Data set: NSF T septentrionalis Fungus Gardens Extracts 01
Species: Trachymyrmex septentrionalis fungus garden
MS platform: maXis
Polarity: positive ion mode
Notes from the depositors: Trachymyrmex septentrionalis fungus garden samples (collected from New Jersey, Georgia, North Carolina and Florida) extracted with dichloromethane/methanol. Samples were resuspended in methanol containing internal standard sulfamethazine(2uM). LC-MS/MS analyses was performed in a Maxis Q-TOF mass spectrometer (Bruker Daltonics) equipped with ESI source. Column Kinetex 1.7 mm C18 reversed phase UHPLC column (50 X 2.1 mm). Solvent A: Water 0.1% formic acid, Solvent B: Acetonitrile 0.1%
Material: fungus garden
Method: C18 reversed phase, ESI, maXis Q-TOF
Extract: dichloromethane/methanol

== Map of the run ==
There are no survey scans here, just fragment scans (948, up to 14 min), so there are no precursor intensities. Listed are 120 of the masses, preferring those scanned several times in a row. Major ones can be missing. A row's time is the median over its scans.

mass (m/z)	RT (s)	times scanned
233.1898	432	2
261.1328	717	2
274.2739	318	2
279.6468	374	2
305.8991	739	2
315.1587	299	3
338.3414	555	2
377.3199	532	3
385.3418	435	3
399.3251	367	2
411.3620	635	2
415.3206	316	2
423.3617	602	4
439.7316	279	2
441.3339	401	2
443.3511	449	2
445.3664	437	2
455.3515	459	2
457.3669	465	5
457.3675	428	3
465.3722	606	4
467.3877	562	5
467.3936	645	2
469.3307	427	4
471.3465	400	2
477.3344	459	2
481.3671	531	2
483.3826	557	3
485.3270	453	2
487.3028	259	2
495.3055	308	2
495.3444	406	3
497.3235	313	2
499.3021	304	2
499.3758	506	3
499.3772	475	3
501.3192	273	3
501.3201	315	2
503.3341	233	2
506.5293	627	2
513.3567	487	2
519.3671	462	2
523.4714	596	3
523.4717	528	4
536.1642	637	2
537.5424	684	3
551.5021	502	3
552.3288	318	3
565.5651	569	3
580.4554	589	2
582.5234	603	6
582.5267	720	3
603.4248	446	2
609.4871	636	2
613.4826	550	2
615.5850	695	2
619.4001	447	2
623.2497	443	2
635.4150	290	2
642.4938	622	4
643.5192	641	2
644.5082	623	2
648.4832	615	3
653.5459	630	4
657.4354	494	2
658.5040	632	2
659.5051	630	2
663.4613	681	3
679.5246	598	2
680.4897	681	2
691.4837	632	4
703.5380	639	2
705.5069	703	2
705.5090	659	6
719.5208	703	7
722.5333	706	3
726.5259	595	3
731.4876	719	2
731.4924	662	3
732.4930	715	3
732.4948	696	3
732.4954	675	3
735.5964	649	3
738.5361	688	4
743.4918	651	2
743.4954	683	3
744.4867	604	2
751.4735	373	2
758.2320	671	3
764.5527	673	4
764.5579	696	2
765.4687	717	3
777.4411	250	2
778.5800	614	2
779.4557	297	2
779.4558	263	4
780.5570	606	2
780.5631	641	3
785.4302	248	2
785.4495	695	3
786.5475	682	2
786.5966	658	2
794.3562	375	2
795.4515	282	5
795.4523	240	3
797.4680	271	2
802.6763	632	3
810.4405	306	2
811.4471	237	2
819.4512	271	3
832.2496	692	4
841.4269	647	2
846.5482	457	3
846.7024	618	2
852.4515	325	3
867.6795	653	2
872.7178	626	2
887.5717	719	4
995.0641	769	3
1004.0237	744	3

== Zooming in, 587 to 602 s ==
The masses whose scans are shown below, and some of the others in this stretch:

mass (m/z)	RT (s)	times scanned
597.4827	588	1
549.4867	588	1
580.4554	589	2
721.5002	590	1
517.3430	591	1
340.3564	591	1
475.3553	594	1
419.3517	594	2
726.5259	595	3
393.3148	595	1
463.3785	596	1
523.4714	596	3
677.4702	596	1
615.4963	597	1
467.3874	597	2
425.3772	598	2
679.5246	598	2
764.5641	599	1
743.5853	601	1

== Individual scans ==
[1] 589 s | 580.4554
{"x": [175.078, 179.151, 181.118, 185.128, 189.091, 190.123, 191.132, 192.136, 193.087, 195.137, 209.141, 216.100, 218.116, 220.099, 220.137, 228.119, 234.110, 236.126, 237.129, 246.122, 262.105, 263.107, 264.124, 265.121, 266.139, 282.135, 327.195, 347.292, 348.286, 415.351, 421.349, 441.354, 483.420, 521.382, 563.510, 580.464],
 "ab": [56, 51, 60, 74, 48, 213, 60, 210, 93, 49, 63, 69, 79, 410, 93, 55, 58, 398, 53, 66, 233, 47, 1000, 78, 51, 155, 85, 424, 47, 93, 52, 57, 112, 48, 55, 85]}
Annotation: Best ion formula, uncertain: C34H62NO6+. Another ion of the same compound would help confirm this.

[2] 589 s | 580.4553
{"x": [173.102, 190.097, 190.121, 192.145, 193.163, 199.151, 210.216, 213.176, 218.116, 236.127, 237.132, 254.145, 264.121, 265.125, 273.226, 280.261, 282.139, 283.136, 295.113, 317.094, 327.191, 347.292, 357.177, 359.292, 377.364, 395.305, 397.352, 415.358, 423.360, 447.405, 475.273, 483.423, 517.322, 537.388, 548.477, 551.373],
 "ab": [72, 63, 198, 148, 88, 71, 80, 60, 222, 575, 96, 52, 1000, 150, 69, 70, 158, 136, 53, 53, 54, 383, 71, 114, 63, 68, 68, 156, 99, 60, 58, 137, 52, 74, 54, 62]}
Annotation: Best ion formula, uncertain: C34H62NO6+. Another ion of the same compound would help confirm this.

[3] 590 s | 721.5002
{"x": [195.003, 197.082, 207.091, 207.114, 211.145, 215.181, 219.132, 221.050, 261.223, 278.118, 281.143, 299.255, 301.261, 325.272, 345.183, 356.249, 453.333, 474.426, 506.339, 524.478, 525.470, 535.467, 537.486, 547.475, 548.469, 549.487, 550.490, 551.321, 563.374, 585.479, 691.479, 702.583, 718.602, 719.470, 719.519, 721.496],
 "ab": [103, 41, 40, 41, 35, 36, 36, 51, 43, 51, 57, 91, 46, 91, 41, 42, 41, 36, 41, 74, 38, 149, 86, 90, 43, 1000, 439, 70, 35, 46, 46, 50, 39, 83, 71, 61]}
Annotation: Best ion formula, uncertain: C38H74O10P+.
Assigned peaks: 207.114 C9H20O3P+ | 325.272 C20H37O3+ | 453.333 C23H50O6P+ | 537.486 C34H65O4+ | 549.487 C35H65O4+ | 721.496 precursor

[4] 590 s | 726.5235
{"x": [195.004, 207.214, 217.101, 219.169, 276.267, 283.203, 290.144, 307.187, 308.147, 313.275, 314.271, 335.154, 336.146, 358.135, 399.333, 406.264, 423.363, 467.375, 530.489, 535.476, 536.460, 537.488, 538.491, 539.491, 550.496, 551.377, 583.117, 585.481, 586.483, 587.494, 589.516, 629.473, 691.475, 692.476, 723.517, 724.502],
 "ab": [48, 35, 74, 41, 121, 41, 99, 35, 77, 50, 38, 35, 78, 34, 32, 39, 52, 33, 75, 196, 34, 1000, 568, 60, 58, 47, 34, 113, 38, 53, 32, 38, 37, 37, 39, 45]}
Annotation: Fragments are those of a phosphatidylglycerol (or its isomer BMP). Mass fits PG 31:0, C37H73O10P, as [M+NH4]+.
Assigned peaks: 195.004 C5H8O6P+ | 217.101 C17H13+ | 276.267 C19H34N+ | 283.203 C13H32O4P+ | 537.488 C34H65O4+ | 550.496 C31H69NO4P+

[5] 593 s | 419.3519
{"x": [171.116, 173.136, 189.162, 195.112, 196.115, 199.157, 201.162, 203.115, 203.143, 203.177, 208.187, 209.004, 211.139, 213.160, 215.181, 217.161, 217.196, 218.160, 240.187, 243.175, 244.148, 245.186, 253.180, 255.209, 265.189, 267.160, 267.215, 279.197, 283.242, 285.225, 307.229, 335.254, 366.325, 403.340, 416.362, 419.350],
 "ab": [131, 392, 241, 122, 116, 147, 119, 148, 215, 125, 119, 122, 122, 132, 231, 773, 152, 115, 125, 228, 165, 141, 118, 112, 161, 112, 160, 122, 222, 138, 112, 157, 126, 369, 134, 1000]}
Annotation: Best ion formula, uncertain: C27H47O3+. Some main peaks are unassigned, so the spectrum may be mixed.

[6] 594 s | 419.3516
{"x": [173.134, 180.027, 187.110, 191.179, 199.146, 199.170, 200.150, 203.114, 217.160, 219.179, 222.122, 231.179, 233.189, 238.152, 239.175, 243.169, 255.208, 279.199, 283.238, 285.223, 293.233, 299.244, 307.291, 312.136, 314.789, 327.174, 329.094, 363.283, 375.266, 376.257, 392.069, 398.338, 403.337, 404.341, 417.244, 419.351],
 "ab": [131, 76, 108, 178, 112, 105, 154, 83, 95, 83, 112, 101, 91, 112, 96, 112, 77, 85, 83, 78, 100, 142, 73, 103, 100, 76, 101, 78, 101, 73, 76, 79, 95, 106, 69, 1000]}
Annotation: Best ion formula, uncertain: C27H47O3+.

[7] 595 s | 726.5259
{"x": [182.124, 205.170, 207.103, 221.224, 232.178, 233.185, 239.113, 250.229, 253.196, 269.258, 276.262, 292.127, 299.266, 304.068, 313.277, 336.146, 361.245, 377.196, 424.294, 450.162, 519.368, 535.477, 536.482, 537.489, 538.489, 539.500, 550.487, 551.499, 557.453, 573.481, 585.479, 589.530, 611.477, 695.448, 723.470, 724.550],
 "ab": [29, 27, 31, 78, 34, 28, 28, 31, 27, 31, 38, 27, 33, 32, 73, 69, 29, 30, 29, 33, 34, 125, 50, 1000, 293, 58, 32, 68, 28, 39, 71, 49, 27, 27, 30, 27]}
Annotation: PG 31:0, C37H73O10P, [M+NH4]+; phosphatidylglycerol (or its isomer BMP) by its class-specific fragments.
Assigned peaks: 537.489 C34H65O4+ | 539.500 C34H67O4+ | 589.530 C35H74O4P+

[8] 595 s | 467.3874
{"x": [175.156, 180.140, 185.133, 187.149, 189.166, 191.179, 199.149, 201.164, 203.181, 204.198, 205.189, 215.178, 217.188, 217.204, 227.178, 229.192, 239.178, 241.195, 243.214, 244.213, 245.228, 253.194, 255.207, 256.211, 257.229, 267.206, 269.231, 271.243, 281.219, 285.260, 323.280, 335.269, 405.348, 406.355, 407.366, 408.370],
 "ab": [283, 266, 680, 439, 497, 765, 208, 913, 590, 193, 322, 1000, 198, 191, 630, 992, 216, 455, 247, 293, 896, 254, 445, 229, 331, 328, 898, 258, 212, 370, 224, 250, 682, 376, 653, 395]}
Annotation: Best ion formula, uncertain: C32H51O2+.

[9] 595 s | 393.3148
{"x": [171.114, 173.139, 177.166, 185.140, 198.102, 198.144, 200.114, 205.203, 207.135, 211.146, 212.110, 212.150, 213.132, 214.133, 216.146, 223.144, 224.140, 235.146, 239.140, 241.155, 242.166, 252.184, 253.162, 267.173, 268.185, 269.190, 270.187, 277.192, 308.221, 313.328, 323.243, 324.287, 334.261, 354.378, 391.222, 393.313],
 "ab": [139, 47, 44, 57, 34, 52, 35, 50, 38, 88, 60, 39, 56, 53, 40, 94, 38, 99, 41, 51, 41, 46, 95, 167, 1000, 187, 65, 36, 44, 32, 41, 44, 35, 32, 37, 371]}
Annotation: Best ion formula, uncertain: C28H41O+. This scan alone may not settle the call. Some main peaks are unassigned, so the spectrum may be mixed.

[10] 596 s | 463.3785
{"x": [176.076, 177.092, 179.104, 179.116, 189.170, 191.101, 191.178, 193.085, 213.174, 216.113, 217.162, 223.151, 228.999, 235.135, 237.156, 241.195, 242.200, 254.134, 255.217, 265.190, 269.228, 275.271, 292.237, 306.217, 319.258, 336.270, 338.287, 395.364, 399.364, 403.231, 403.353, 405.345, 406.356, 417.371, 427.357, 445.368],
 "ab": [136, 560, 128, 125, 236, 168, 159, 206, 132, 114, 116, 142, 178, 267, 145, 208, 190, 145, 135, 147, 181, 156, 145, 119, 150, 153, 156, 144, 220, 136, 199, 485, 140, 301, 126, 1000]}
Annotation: C29H51O4+; most likely C29H50O4 as [M+H]+. No structure assigned. Some main peaks are unassigned, so the spectrum may be mixed.

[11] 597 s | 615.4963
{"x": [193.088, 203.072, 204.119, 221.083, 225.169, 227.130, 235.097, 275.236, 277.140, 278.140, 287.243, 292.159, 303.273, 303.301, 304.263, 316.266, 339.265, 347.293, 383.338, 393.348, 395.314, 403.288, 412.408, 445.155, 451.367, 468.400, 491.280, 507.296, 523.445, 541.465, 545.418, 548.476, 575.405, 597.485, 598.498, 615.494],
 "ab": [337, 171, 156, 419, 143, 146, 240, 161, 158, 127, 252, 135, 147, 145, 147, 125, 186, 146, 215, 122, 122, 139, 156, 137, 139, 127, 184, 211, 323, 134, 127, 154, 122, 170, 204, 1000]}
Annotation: Ion formula C39H67O5+; adduct and structure open. This scan alone may not settle the call.

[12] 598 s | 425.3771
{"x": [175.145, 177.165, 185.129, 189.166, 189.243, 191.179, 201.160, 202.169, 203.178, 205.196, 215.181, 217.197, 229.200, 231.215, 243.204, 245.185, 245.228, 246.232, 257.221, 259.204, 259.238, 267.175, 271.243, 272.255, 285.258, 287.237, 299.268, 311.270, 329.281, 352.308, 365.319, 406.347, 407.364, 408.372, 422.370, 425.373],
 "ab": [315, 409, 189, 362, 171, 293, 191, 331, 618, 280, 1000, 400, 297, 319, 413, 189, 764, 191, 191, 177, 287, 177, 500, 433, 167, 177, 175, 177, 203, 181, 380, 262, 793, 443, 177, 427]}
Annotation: Best ion formula, uncertain: C30H49O+.

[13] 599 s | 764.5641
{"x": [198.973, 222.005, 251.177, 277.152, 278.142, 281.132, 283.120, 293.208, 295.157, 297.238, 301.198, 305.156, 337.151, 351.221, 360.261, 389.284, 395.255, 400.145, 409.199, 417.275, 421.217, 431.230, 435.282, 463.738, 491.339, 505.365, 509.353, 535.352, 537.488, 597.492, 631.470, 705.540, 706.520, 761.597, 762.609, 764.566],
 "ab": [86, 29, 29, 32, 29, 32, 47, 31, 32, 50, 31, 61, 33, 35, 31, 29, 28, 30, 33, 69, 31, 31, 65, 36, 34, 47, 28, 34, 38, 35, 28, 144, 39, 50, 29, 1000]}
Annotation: Best ion formula, uncertain: C42H79NNaO9+. Another ion of the same compound would help confirm this. (p = 0.78).
Assigned peaks: 198.973 C4H2NNaO7+• | 281.132 C22H17+ | 283.120 C17H17NO3+• | 293.208 C16H30NaO3+ | 295.157 C19H21NO2+• | 301.198 C14H30NaO5+ | 305.156 C12H26NaO7+ | 337.151 C17H23NO6+• | 389.284 C28H37O+ | 421.217 C21H34NaO7+ | 537.488 C34H65O4+ | 706.520 C39H73NNaO8+ | 764.566 precursor

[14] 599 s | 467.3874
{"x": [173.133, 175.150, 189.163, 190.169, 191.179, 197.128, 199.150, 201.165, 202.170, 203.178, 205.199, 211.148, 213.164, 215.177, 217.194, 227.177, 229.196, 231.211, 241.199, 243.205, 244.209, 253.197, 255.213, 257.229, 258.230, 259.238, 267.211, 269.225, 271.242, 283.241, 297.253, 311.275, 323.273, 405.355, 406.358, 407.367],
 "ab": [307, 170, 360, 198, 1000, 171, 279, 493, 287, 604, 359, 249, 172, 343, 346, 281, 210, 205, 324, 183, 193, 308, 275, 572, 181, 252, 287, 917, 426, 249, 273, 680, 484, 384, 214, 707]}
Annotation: Ion formula C32H51O2+; adduct and structure open. (p = 0.91).
Assigned peaks: 173.133 C13H17+ | 189.163 C14H21+ | 191.179 C14H23+ | 203.178 C15H23+ | 211.148 C16H19+ | 213.164 C16H21+ | 217.194 C16H25+ | 231.211 C17H27+ | 267.211 C20H27+ | 269.225 C20H29+ | 271.242 C20H31+ | 283.241 C21H31+ | 311.275 C23H35+ | 323.273 C24H35+ | 406.358 C30H46+• | 407.367 C30H47+
Ranked candidates: C=C(C)C1CCC=C2CCC3(C)C(CCC4C5(C)CCC(OC(C)=O)C(C)(C)C5CCC43C)C21 as [M+H]+ (0.10) | Phlegmanol C, CC(=O)OC1CCC2(C)C3CCC4C(=CCC5C(C)(C)C(O)CCC45C)CC3(C)CCC2C1(C)C as [M+H-H2O]+ (0.03) | none of these (0.87)

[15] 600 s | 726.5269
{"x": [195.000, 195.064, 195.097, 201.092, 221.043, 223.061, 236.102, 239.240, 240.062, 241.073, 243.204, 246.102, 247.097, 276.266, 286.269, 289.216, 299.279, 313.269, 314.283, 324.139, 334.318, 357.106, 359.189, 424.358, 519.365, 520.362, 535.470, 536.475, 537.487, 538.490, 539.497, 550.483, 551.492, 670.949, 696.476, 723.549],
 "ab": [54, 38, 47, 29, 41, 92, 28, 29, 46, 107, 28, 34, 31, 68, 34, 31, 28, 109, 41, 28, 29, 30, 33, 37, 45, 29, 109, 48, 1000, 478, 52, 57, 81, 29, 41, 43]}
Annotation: PG 31:0, C37H73O10P, [M+NH4]+; phosphatidylglycerol (or its isomer BMP) by its class-specific fragments.
Assigned peaks: 221.043 C4H14O8P+ | 240.062 C7H15NO6P+ | 314.283 C22H36N+ | 535.470 C34H63O4+ | 537.487 C34H65O4+ | 550.483 C34H64NO4+

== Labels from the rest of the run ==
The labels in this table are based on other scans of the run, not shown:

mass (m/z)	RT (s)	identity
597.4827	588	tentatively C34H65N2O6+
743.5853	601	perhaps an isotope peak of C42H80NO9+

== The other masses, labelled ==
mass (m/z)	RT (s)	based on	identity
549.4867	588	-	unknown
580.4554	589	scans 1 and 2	tentatively C34H62NO6+
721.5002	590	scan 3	tentatively C38H74O10P+
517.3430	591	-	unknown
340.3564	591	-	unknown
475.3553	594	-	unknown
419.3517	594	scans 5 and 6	tentatively C27H47O3+ (the spectrum may be mixed)
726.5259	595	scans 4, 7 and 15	PG 31:0 or its isomer BMP, C37H73O10P [M+NH4]+
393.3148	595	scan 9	tentatively C28H41O+ (the spectrum may be mixed)
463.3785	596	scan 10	probably C29H50O4 [M+H]+ (the spectrum may be mixed)
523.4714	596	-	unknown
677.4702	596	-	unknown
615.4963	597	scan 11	probably C39H67O5+
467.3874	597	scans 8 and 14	tentatively C32H51O2+
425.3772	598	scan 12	tentatively C30H49O+
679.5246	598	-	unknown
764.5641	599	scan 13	tentatively C42H79NNaO9+